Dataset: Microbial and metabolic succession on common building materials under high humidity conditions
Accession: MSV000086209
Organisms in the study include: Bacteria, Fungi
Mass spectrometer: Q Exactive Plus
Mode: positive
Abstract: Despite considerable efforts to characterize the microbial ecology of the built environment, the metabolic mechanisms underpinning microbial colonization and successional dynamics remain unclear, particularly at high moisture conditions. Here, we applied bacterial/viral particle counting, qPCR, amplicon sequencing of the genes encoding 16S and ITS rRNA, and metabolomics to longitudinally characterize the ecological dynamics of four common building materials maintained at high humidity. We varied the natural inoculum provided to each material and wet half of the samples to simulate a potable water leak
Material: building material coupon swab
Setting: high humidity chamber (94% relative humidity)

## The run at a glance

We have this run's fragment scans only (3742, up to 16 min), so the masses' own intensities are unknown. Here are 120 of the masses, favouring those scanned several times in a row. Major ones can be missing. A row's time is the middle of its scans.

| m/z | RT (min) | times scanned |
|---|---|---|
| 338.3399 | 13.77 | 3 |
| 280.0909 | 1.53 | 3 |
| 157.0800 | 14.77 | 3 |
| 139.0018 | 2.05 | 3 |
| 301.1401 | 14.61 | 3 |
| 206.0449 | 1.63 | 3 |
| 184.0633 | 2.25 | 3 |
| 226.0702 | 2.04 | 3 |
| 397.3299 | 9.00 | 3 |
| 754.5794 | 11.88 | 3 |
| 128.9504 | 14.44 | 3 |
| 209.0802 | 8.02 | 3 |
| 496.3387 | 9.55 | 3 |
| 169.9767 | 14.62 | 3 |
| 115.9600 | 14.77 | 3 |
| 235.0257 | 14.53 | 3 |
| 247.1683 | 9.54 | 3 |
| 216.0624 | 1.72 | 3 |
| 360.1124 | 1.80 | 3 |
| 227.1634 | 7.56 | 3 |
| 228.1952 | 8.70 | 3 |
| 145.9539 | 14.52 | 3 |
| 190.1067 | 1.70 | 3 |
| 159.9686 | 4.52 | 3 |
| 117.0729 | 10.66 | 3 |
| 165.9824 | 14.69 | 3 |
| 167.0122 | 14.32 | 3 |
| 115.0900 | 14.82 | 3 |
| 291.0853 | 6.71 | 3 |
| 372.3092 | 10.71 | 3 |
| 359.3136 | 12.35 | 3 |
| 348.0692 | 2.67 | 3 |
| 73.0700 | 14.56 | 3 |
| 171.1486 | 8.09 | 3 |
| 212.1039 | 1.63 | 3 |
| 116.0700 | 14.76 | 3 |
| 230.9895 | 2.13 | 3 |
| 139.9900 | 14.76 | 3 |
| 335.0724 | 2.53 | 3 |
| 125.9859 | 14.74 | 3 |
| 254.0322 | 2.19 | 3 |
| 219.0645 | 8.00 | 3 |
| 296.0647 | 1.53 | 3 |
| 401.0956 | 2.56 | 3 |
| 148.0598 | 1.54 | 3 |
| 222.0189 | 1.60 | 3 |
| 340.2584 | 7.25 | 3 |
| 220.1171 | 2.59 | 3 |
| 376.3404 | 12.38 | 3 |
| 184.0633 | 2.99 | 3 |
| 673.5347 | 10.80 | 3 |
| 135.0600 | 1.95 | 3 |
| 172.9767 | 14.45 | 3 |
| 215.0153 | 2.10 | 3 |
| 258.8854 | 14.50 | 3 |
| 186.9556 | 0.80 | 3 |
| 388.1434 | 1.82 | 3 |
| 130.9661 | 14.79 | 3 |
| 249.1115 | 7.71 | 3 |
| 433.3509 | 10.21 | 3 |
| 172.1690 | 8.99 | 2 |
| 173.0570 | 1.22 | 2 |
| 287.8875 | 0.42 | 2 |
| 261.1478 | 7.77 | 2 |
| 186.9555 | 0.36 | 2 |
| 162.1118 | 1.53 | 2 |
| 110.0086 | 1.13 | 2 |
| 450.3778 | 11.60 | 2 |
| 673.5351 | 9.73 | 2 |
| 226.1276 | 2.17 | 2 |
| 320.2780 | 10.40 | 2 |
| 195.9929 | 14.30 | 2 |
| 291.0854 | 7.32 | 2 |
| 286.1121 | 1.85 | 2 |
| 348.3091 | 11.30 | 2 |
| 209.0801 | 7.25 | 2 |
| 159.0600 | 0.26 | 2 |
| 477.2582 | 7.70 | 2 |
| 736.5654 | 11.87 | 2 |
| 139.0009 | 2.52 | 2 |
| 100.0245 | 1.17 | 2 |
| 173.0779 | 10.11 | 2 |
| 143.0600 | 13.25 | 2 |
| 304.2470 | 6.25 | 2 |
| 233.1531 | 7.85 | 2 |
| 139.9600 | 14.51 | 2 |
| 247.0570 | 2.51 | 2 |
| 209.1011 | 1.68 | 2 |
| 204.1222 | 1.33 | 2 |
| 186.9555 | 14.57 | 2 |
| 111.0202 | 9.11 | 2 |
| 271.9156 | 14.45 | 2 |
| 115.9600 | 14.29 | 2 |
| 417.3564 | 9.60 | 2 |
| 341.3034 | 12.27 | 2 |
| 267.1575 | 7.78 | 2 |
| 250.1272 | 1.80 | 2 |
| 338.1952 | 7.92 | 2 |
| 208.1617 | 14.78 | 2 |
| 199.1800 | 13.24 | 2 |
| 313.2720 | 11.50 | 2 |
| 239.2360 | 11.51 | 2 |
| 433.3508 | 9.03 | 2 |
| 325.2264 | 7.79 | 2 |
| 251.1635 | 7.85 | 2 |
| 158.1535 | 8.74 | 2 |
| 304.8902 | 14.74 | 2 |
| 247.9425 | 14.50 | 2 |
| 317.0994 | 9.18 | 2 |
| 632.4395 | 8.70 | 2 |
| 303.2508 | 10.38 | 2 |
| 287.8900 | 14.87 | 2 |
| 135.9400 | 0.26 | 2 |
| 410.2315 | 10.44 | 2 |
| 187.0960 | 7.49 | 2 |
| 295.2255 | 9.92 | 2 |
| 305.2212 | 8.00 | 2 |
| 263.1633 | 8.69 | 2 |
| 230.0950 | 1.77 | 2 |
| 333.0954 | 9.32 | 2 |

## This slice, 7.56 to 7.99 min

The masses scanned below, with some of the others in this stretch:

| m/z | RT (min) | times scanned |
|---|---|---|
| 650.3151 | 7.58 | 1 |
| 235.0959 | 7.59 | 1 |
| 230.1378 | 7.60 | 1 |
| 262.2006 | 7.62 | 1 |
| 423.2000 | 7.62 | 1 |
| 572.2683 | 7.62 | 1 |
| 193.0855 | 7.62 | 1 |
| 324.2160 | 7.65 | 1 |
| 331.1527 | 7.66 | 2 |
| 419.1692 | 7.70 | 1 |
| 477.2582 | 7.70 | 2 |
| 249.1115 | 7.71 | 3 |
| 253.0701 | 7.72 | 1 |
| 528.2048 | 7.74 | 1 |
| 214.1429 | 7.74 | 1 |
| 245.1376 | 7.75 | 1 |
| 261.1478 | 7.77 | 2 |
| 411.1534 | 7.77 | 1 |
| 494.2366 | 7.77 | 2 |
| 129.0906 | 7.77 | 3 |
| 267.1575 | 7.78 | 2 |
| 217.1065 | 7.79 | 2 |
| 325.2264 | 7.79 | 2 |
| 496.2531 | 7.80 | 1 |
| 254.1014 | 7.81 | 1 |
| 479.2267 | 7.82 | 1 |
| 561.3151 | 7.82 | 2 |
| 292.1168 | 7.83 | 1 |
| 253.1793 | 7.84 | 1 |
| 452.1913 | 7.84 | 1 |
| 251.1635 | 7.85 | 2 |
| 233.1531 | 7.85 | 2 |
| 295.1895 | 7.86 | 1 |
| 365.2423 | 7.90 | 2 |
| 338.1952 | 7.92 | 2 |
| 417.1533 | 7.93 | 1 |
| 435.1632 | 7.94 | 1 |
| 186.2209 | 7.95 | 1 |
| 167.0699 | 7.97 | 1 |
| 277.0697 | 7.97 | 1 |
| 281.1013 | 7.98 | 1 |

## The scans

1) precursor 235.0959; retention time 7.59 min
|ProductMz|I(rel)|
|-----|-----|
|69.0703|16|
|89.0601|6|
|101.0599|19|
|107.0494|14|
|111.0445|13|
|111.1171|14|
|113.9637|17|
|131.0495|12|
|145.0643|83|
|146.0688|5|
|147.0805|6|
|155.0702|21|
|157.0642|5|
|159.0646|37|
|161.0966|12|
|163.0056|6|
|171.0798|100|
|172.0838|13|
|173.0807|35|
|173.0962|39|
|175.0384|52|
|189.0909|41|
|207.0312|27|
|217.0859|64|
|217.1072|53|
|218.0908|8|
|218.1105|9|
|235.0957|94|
Likely formula C13H14O4 ([M+H]+, ion C13H15O4+). (p = 0.92).
Peaks:
m/z 69.0703 C5H9+
m/z 89.0601 C4H9O2+
m/z 101.0599 C5H9O2+
m/z 107.0494 C7H7O+
m/z 111.0445 C6H7O2+
m/z 131.0495 C9H7O+
m/z 145.0643 C10H9O+
m/z 147.0805 C10H11O+
m/z 155.0702 C8H11O3+
m/z 157.0642 C11H9O+
m/z 159.0646 C7H11O4+
m/z 161.0966 C11H13O+
m/z 171.0798 C12H11O+
m/z 173.0962 C12H13O+
m/z 175.0384 C10H7O3+
m/z 189.0909 C12H13O2+
m/z 217.0859 C13H13O3+
m/z 235.0957 C13H15O4+ (precursor)

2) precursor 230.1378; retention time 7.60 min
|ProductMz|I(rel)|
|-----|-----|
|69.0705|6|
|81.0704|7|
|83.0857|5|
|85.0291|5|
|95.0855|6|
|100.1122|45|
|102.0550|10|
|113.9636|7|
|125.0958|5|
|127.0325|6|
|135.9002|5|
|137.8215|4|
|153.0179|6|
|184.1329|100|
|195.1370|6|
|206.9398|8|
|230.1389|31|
[M+H]+ of C11H19NO4; best candidate, uncertain: 2-(cyclohexylamino)pentanedioic acid, O=C(O)CCC(NC1CCCCC1)C(=O)O. (p = 0.59).
Peaks:
m/z 69.0705 C5H9+
m/z 81.0704 C6H9+
m/z 83.0857 C6H11+
m/z 85.0291 C4H5O2+
m/z 95.0855 C7H11+
m/z 100.1122 C6H14N+
m/z 102.0550 C4H8NO2+
m/z 125.0958 C8H13O+
m/z 184.1329 C10H18NO2+
m/z 230.1389 C11H20NO4+ (precursor)
Chance of each structure for C11H19NO4 [M+H]+:
2-(cyclohexylamino)pentanedioic acid, O=C(O)CCC(NC1CCCCC1)C(=O)O 0.59
none of these 0.41

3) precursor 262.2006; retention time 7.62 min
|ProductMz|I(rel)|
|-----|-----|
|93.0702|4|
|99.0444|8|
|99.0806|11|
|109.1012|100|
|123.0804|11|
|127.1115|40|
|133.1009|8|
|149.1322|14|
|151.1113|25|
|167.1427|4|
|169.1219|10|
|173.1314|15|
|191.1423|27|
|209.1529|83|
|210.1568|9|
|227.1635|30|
Likely formula C13H24O4 ([M+NH4]+, ion C13H28NO4+). (p = 0.98).
Peaks:
m/z 93.0702 C7H9+
m/z 99.0444 C5H7O2+
m/z 99.0806 C6H11O+
m/z 109.1012 C8H13+
m/z 123.0804 C8H11O+
m/z 127.1115 C8H15O+
m/z 133.1009 C10H13+
m/z 149.1322 C11H17+
m/z 151.1113 C10H15O+
m/z 167.1427 C11H19O+
m/z 169.1219 C10H17O2+
m/z 173.1314 C13H17+
m/z 191.1423 C13H19O+
m/z 209.1529 C13H21O2+
m/z 227.1635 C13H23O3+
Chance of each structure for C13H24O4 [M+NH4]+:
CC(=O)CCC(O)C1(C)CCC(C(C)(C)O)O1 0.11
none of these 0.89

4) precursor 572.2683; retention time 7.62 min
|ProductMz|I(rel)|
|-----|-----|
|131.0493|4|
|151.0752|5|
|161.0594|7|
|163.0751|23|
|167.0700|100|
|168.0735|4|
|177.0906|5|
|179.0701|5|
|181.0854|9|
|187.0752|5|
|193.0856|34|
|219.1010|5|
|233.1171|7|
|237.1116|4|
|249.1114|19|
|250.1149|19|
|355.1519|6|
Likely formula C27H38O12 ([M+NH4]+, ion C27H42NO12+). (p = 0.99).
Peaks:
m/z 131.0493 C9H7O+
m/z 151.0752 C9H11O2+
m/z 161.0594 C10H9O2+
m/z 163.0751 C10H11O2+
m/z 167.0700 C9H11O3+
m/z 177.0906 C11H13O2+
m/z 179.0701 C10H11O3+
m/z 181.0854 C10H13O3+
m/z 187.0752 C12H11O2+
m/z 193.0856 C11H13O3+
m/z 219.1010 C13H15O3+
m/z 233.1171 C14H17O3+
m/z 237.1116 C13H17O4+
m/z 249.1114 C14H17O4+
Chance of each structure for C27H38O12 [M+NH4]+:
Ssioriside, COc1cc(CC(CO)C(COC2OCC(O)C(O)C2O)Cc2cc(OC)c(O)c(OC)c2)cc(OC)c1O 0.44
none of these 0.56

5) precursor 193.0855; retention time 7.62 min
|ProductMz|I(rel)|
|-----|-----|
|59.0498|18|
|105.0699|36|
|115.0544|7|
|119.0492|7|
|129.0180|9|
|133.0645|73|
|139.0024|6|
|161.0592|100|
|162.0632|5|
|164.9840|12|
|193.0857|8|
Composition C11H13O3+; not identified further. (p = 1.00). Class: Phenols.
Peaks:
m/z 59.0498 C3H7O+
m/z 105.0699 C8H9+
m/z 115.0544 C9H7+
m/z 119.0492 C8H7O+
m/z 133.0645 C9H9O+
m/z 161.0592 C10H9O2+
m/z 193.0857 C11H13O3+ (precursor)

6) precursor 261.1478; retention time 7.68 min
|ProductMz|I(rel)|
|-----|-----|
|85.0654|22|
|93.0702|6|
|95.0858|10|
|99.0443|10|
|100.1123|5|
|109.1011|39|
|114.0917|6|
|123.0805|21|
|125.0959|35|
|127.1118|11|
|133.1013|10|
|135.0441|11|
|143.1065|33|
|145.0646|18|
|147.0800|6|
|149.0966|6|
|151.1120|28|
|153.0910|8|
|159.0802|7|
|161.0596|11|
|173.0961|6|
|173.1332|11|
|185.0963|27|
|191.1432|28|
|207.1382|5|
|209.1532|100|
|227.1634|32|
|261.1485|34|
Composition C16H21O3+; not identified further. (p = 0.96).
Peaks:
m/z 85.0654 C5H9O+
m/z 93.0702 C7H9+
m/z 95.0858 C7H11+
m/z 99.0443 C5H7O2+
m/z 109.1011 C8H13+
m/z 123.0805 C8H11O+
m/z 125.0959 C8H13O+
m/z 127.1118 C8H15O+
m/z 133.1013 C10H13+
m/z 135.0441 C8H7O2+
m/z 143.1065 C8H15O2+
m/z 145.0646 C10H9O+
m/z 147.0800 C10H11O+
m/z 149.0966 C10H13O+
m/z 151.1120 C10H15O+
m/z 153.0910 C9H13O2+
m/z 159.0802 C11H11O+
m/z 161.0596 C10H9O2+
m/z 173.0961 C12H13O+
m/z 173.1332 C13H17+
m/z 185.0963 C13H13O+
m/z 191.1432 C13H19O+
m/z 207.1382 C13H19O2+
m/z 261.1485 C16H21O3+ (precursor)

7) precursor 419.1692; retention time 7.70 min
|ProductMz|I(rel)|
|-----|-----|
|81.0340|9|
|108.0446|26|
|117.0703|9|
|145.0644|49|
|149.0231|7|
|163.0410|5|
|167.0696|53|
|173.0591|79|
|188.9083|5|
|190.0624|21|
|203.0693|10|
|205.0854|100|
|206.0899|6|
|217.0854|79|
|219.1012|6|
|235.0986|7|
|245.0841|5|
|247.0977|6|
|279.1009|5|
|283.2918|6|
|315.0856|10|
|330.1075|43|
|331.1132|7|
Tentative: syringaresinol (C22H26O8, [M+H]+), COc1cc(C2OCC3C(c4cc(OC)c(O)c(OC)c4)OCC23)cc(OC)c1O, or a close isomer. (Furanoid lignans).
Peaks:
m/z 117.0703 C9H9+
m/z 145.0644 C10H9O+
m/z 167.0696 C9H11O3+
m/z 173.0591 C11H9O2+
m/z 190.0624 C11H10O3+•
m/z 203.0693 C12H11O3+
m/z 205.0854 C12H13O3+
m/z 217.0854 C13H13O3+
m/z 315.0856 C17H15O6+

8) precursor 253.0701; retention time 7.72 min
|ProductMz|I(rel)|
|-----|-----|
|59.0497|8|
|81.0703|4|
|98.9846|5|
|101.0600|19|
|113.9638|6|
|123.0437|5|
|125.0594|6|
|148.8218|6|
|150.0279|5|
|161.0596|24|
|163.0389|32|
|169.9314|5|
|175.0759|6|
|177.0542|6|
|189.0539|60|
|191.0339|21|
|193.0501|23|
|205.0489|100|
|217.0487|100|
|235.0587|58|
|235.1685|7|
Likely formula C12H12O6 ([M+H]+, ion C12H13O6+). (p = 0.96).
Peaks:
m/z 59.0497 C3H7O+
m/z 81.0703 C6H9+
m/z 101.0600 C5H9O2+
m/z 123.0437 C7H7O2+
m/z 125.0594 C7H9O2+
m/z 161.0596 C10H9O2+
m/z 163.0389 C9H7O3+
m/z 175.0759 C11H11O2+
m/z 177.0542 C10H9O3+
m/z 189.0539 C11H9O3+
m/z 191.0339 C10H7O4+
m/z 193.0501 C10H9O4+
m/z 205.0489 C11H9O4+
m/z 217.0487 C12H9O4+
m/z 235.0587 C12H11O5+
Chance of each structure for C12H12O6 [M+H]+:
Desmethyldiaportinol, O=c1oc(CC(O)CO)cc2cc(O)cc(O)c12 0.10
none of these 0.90

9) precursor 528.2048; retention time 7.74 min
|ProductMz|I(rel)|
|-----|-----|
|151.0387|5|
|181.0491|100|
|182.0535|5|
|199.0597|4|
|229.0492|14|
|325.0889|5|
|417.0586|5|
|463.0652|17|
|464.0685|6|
Likely formula C24H30O12 ([M+NH4]+, ion C24H34NO12+). (p = 0.91). Class: Tannins.
Peaks:
m/z 151.0387 C8H7O3+
m/z 181.0491 C9H9O4+
m/z 199.0597 C9H11O5+
m/z 229.0492 C13H9O4+

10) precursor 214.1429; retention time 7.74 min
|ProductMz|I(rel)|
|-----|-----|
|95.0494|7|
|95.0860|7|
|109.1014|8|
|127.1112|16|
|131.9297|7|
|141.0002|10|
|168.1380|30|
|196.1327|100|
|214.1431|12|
Composition C11H20NO3+; not identified further. (p = 1.00).
Peaks:
m/z 95.0494 C6H7O+
m/z 95.0860 C7H11+
m/z 109.1014 C8H13+
m/z 127.1112 C8H15O+
m/z 168.1380 C10H18NO+
m/z 196.1327 C11H18NO2+
m/z 214.1431 C11H20NO3+ (precursor)

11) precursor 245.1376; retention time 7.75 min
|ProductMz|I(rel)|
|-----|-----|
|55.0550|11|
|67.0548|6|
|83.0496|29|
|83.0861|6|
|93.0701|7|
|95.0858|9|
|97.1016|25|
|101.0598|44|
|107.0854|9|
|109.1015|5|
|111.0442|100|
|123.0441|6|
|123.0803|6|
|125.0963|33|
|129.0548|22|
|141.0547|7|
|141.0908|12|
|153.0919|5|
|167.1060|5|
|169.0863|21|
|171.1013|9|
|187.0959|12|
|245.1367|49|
Composition C12H21O5+; not identified further. (p = 0.99).
Peaks:
m/z 55.0550 C4H7+
m/z 67.0548 C5H7+
m/z 83.0496 C5H7O+
m/z 83.0861 C6H11+
m/z 93.0701 C7H9+
m/z 95.0858 C7H11+
m/z 97.1016 C7H13+
m/z 101.0598 C5H9O2+
m/z 107.0854 C8H11+
m/z 109.1015 C8H13+
m/z 111.0442 C6H7O2+
m/z 123.0441 C7H7O2+
m/z 123.0803 C8H11O+
m/z 125.0963 C8H13O+
m/z 129.0548 C6H9O3+
m/z 141.0547 C7H9O3+
m/z 141.0908 C8H13O2+
m/z 167.1060 C10H15O2+
m/z 169.0863 C9H13O3+
m/z 171.1013 C9H15O3+
m/z 187.0959 C9H15O4+
m/z 245.1367 C12H21O5+ (precursor)

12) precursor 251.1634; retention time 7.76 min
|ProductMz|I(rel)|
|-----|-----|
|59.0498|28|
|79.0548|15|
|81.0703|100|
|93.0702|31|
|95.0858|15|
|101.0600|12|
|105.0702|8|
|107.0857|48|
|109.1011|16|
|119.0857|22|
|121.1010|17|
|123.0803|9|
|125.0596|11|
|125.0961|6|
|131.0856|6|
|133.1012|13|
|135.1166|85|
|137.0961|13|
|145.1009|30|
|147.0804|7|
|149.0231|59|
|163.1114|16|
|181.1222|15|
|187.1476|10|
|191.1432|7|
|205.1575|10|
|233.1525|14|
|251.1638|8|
Likely formula C15H22O3 ([M+H]+, ion C15H23O3+). (p = 0.94).
Peaks:
m/z 59.0498 C3H7O+
m/z 79.0548 C6H7+
m/z 81.0703 C6H9+
m/z 93.0702 C7H9+
m/z 95.0858 C7H11+
m/z 101.0600 C5H9O2+
m/z 105.0702 C8H9+
m/z 107.0857 C8H11+
m/z 109.1011 C8H13+
m/z 119.0857 C9H11+
m/z 121.1010 C9H13+
m/z 123.0803 C8H11O+
m/z 125.0596 C7H9O2+
m/z 125.0961 C8H13O+
m/z 131.0856 C10H11+
m/z 133.1012 C10H13+
m/z 135.1166 C10H15+
m/z 137.0961 C9H13O+
m/z 145.1009 C11H13+
m/z 147.0804 C10H11O+
m/z 163.1114 C11H15O+
m/z 181.1222 C11H17O2+
m/z 187.1476 C14H19+
m/z 191.1432 C13H19O+
m/z 205.1575 C14H21O+
m/z 233.1525 C15H21O2+
m/z 251.1638 C15H23O3+ (precursor)

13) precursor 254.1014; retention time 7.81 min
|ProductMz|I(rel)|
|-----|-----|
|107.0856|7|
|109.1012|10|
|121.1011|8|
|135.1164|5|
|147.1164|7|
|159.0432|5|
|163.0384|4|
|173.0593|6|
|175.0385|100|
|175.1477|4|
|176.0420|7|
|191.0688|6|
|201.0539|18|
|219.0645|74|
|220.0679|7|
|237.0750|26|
Likely formula C12H12O5 ([M+NH4]+, ion C12H16NO5+). (p = 1.00).
Peaks:
m/z 107.0856 C8H11+
m/z 109.1012 C8H13+
m/z 121.1011 C9H13+
m/z 135.1164 C10H15+
m/z 147.1164 C11H15+
m/z 159.0432 C10H7O2+
m/z 163.0384 C9H7O3+
m/z 173.0593 C11H9O2+
m/z 175.0385 C10H7O3+
m/z 201.0539 C12H9O3+
m/z 219.0645 C12H11O4+
m/z 237.0750 C12H13O5+

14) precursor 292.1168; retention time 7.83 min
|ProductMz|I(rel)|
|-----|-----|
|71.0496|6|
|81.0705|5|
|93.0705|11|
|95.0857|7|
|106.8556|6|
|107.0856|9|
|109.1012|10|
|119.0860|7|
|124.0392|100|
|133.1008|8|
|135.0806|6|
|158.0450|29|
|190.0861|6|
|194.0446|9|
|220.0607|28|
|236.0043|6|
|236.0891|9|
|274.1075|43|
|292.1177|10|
Ion formula probably C15H18NO5+. (p = 0.86).
Peaks:
m/z 71.0496 C4H7O+
m/z 81.0705 C6H9+
m/z 93.0705 C7H9+
m/z 95.0857 C7H11+
m/z 107.0856 C8H11+
m/z 109.1012 C8H13+
m/z 119.0860 C9H11+
m/z 124.0392 C6H6NO2+
m/z 133.1008 C10H13+
m/z 135.0806 C9H11O+
m/z 158.0450 C6H8NO4+
m/z 190.0861 C11H12NO2+
m/z 194.0446 C9H8NO4+
m/z 220.0607 C11H10NO4+
m/z 274.1075 C15H16NO4+
m/z 292.1177 C15H18NO5+ (precursor)

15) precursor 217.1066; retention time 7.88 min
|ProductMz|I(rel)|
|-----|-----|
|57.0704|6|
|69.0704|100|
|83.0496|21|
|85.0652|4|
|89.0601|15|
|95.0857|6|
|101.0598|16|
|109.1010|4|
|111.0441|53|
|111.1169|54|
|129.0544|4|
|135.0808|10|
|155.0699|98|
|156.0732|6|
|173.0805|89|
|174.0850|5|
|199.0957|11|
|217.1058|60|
Composition C10H17O5+; not identified further. (p = 0.93).
Peaks:
m/z 57.0704 C4H9+
m/z 69.0704 C5H9+
m/z 83.0496 C5H7O+
m/z 85.0652 C5H9O+
m/z 89.0601 C4H9O2+
m/z 95.0857 C7H11+
m/z 101.0598 C5H9O2+
m/z 109.1010 C8H13+
m/z 111.0441 C6H7O2+
m/z 111.1169 C8H15+
m/z 129.0544 C6H9O3+
m/z 135.0808 C9H11O+
m/z 155.0699 C8H11O3+
m/z 173.0805 C8H13O4+
m/z 199.0957 C10H15O4+
m/z 217.1058 C10H17O5+ (precursor)

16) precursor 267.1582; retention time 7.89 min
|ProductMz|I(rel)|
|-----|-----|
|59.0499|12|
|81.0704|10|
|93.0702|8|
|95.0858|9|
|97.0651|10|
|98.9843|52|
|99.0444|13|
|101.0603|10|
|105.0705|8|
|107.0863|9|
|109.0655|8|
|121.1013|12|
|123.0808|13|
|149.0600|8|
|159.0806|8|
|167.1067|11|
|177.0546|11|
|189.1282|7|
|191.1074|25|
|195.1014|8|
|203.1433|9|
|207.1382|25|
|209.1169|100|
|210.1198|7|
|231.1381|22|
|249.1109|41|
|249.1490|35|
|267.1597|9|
Composition C15H23O4+; not identified further. (p = 0.98).
Peaks:
m/z 59.0499 C3H7O+
m/z 81.0704 C6H9+
m/z 93.0702 C7H9+
m/z 95.0858 C7H11+
m/z 97.0651 C6H9O+
m/z 99.0444 C5H7O2+
m/z 101.0603 C5H9O2+
m/z 105.0705 C8H9+
m/z 107.0863 C8H11+
m/z 109.0655 C7H9O+
m/z 121.1013 C9H13+
m/z 123.0808 C8H11O+
m/z 149.0600 C9H9O2+
m/z 167.1067 C10H15O2+
m/z 189.1282 C13H17O+
m/z 191.1074 C12H15O2+
m/z 195.1014 C11H15O3+
m/z 203.1433 C14H19O+
m/z 207.1382 C13H19O2+
m/z 209.1169 C12H17O3+
m/z 231.1381 C15H19O2+
m/z 249.1490 C15H21O3+
m/z 267.1597 C15H23O4+ (precursor)

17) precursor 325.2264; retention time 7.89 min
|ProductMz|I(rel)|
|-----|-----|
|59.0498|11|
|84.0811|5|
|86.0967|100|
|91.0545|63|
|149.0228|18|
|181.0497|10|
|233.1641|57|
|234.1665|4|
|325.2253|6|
Composition C21H29N2O+; not identified further. (p = 1.00). Class: Carboxylic acids and derivatives.
Peaks:
m/z 59.0498 C3H7O+
m/z 84.0811 C5H10N+
m/z 86.0967 C5H12N+
m/z 91.0545 C7H7+
m/z 233.1641 C14H21N2O+
m/z 325.2253 C21H29N2O+ (precursor)

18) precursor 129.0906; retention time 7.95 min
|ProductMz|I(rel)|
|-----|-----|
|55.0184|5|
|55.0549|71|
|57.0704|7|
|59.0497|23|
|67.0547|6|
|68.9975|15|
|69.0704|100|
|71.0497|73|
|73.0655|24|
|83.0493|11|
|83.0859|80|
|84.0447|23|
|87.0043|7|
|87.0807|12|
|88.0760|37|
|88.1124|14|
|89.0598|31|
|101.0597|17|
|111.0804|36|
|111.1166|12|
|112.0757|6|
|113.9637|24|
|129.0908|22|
Likely formula C7H12O2 ([M+H]+, ion C7H13O2+). (p = 0.90).
Peaks:
m/z 55.0184 C3H3O+
m/z 55.0549 C4H7+
m/z 57.0704 C4H9+
m/z 59.0497 C3H7O+
m/z 67.0547 C5H7+
m/z 69.0704 C5H9+
m/z 71.0497 C4H7O+
m/z 73.0655 C4H9O+
m/z 83.0493 C5H7O+
m/z 83.0859 C6H11+
m/z 87.0807 C5H11O+
m/z 101.0597 C5H9O2+
m/z 111.0804 C7H11O+
m/z 129.0908 C7H13O2+ (precursor)

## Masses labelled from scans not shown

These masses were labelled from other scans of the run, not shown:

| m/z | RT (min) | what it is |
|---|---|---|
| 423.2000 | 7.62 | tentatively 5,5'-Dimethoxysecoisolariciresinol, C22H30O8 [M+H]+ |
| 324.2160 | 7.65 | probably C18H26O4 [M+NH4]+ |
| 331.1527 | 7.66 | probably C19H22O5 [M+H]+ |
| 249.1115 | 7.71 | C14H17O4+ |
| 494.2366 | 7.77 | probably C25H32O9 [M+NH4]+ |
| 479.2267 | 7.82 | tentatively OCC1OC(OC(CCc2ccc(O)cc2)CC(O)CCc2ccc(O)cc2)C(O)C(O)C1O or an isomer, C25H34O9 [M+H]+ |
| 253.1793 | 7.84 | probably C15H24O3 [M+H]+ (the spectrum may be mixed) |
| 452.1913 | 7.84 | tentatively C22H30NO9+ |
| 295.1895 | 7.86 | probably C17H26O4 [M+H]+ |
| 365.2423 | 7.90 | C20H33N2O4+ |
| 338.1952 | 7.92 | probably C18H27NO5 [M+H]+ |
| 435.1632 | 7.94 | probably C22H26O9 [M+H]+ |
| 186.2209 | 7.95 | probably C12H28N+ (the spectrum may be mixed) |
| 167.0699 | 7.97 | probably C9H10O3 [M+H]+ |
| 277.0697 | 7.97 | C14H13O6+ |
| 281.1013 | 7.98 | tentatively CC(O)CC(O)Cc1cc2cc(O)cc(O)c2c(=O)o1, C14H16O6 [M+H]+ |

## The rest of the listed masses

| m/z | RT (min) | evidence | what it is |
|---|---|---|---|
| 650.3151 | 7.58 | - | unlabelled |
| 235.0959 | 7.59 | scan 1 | probably C13H14O4 [M+H]+ |
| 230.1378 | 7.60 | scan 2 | tentatively 2-(cyclohexylamino)pentanedioic acid, C11H19NO4 [M+H]+ |
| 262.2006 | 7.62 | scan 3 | probably C13H24O4 [M+NH4]+ |
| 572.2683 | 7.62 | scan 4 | probably C27H38O12 [M+NH4]+ |
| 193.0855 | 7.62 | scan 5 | C11H13O3+ |
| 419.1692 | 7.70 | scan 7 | tentatively syringaresinol or an isomer, C22H26O8 [M+H]+ |
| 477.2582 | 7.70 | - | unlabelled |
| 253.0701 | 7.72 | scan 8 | probably C12H12O6 [M+H]+ |
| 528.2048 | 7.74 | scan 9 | probably C24H30O12 [M+NH4]+ |
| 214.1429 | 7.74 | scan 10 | C11H20NO3+ |
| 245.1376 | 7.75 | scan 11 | C12H21O5+ |
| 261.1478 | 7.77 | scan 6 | C16H21O3+ |
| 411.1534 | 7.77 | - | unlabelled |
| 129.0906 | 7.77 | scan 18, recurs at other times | probably C7H12O2 [M+H]+ (perhaps background, or a peak's tail) |
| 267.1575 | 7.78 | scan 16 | C15H23O4+ |
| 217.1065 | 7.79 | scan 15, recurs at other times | C10H17O5+ (perhaps background, or a peak's tail) |
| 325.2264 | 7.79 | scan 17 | C21H29N2O+ |
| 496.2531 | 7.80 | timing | probably [M+NH4]+ of the molecule that gives 479.2267 (C25H34O9) |
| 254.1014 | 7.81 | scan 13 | probably C12H12O5 [M+NH4]+ |
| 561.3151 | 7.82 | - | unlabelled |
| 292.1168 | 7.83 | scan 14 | tentatively C15H18NO5+ |
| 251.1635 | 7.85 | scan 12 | probably C15H22O3 [M+H]+ |
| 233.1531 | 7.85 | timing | probably [M+H-H2O]+ of the molecule that gives 251.1635 (C15H22O3) |
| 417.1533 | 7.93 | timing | probably [M+H-H2O]+ of the molecule that gives 435.1632 (C22H26O9) |

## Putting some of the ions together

- At 7.82 min, 2 masses probably come from one molecule, tentatively OCC1OC(OC(CCc2ccc(O)cc2)CC(O)CCc2ccc(O)cc2)C(O)C(O)C1O or an isomer (C25H34O9): 479.2267 [M+H]+ and 496.2531 [M+NH4]+.
- At 7.85 min, 2 masses probably come from one molecule, C15H22O3: 251.1635 [M+H]+ and 233.1531 [M+H-H2O]+.
- At 7.94 min, 2 masses probably come from one molecule, C22H26O9: 435.1632 [M+H]+ and 417.1533 [M+H-H2O]+.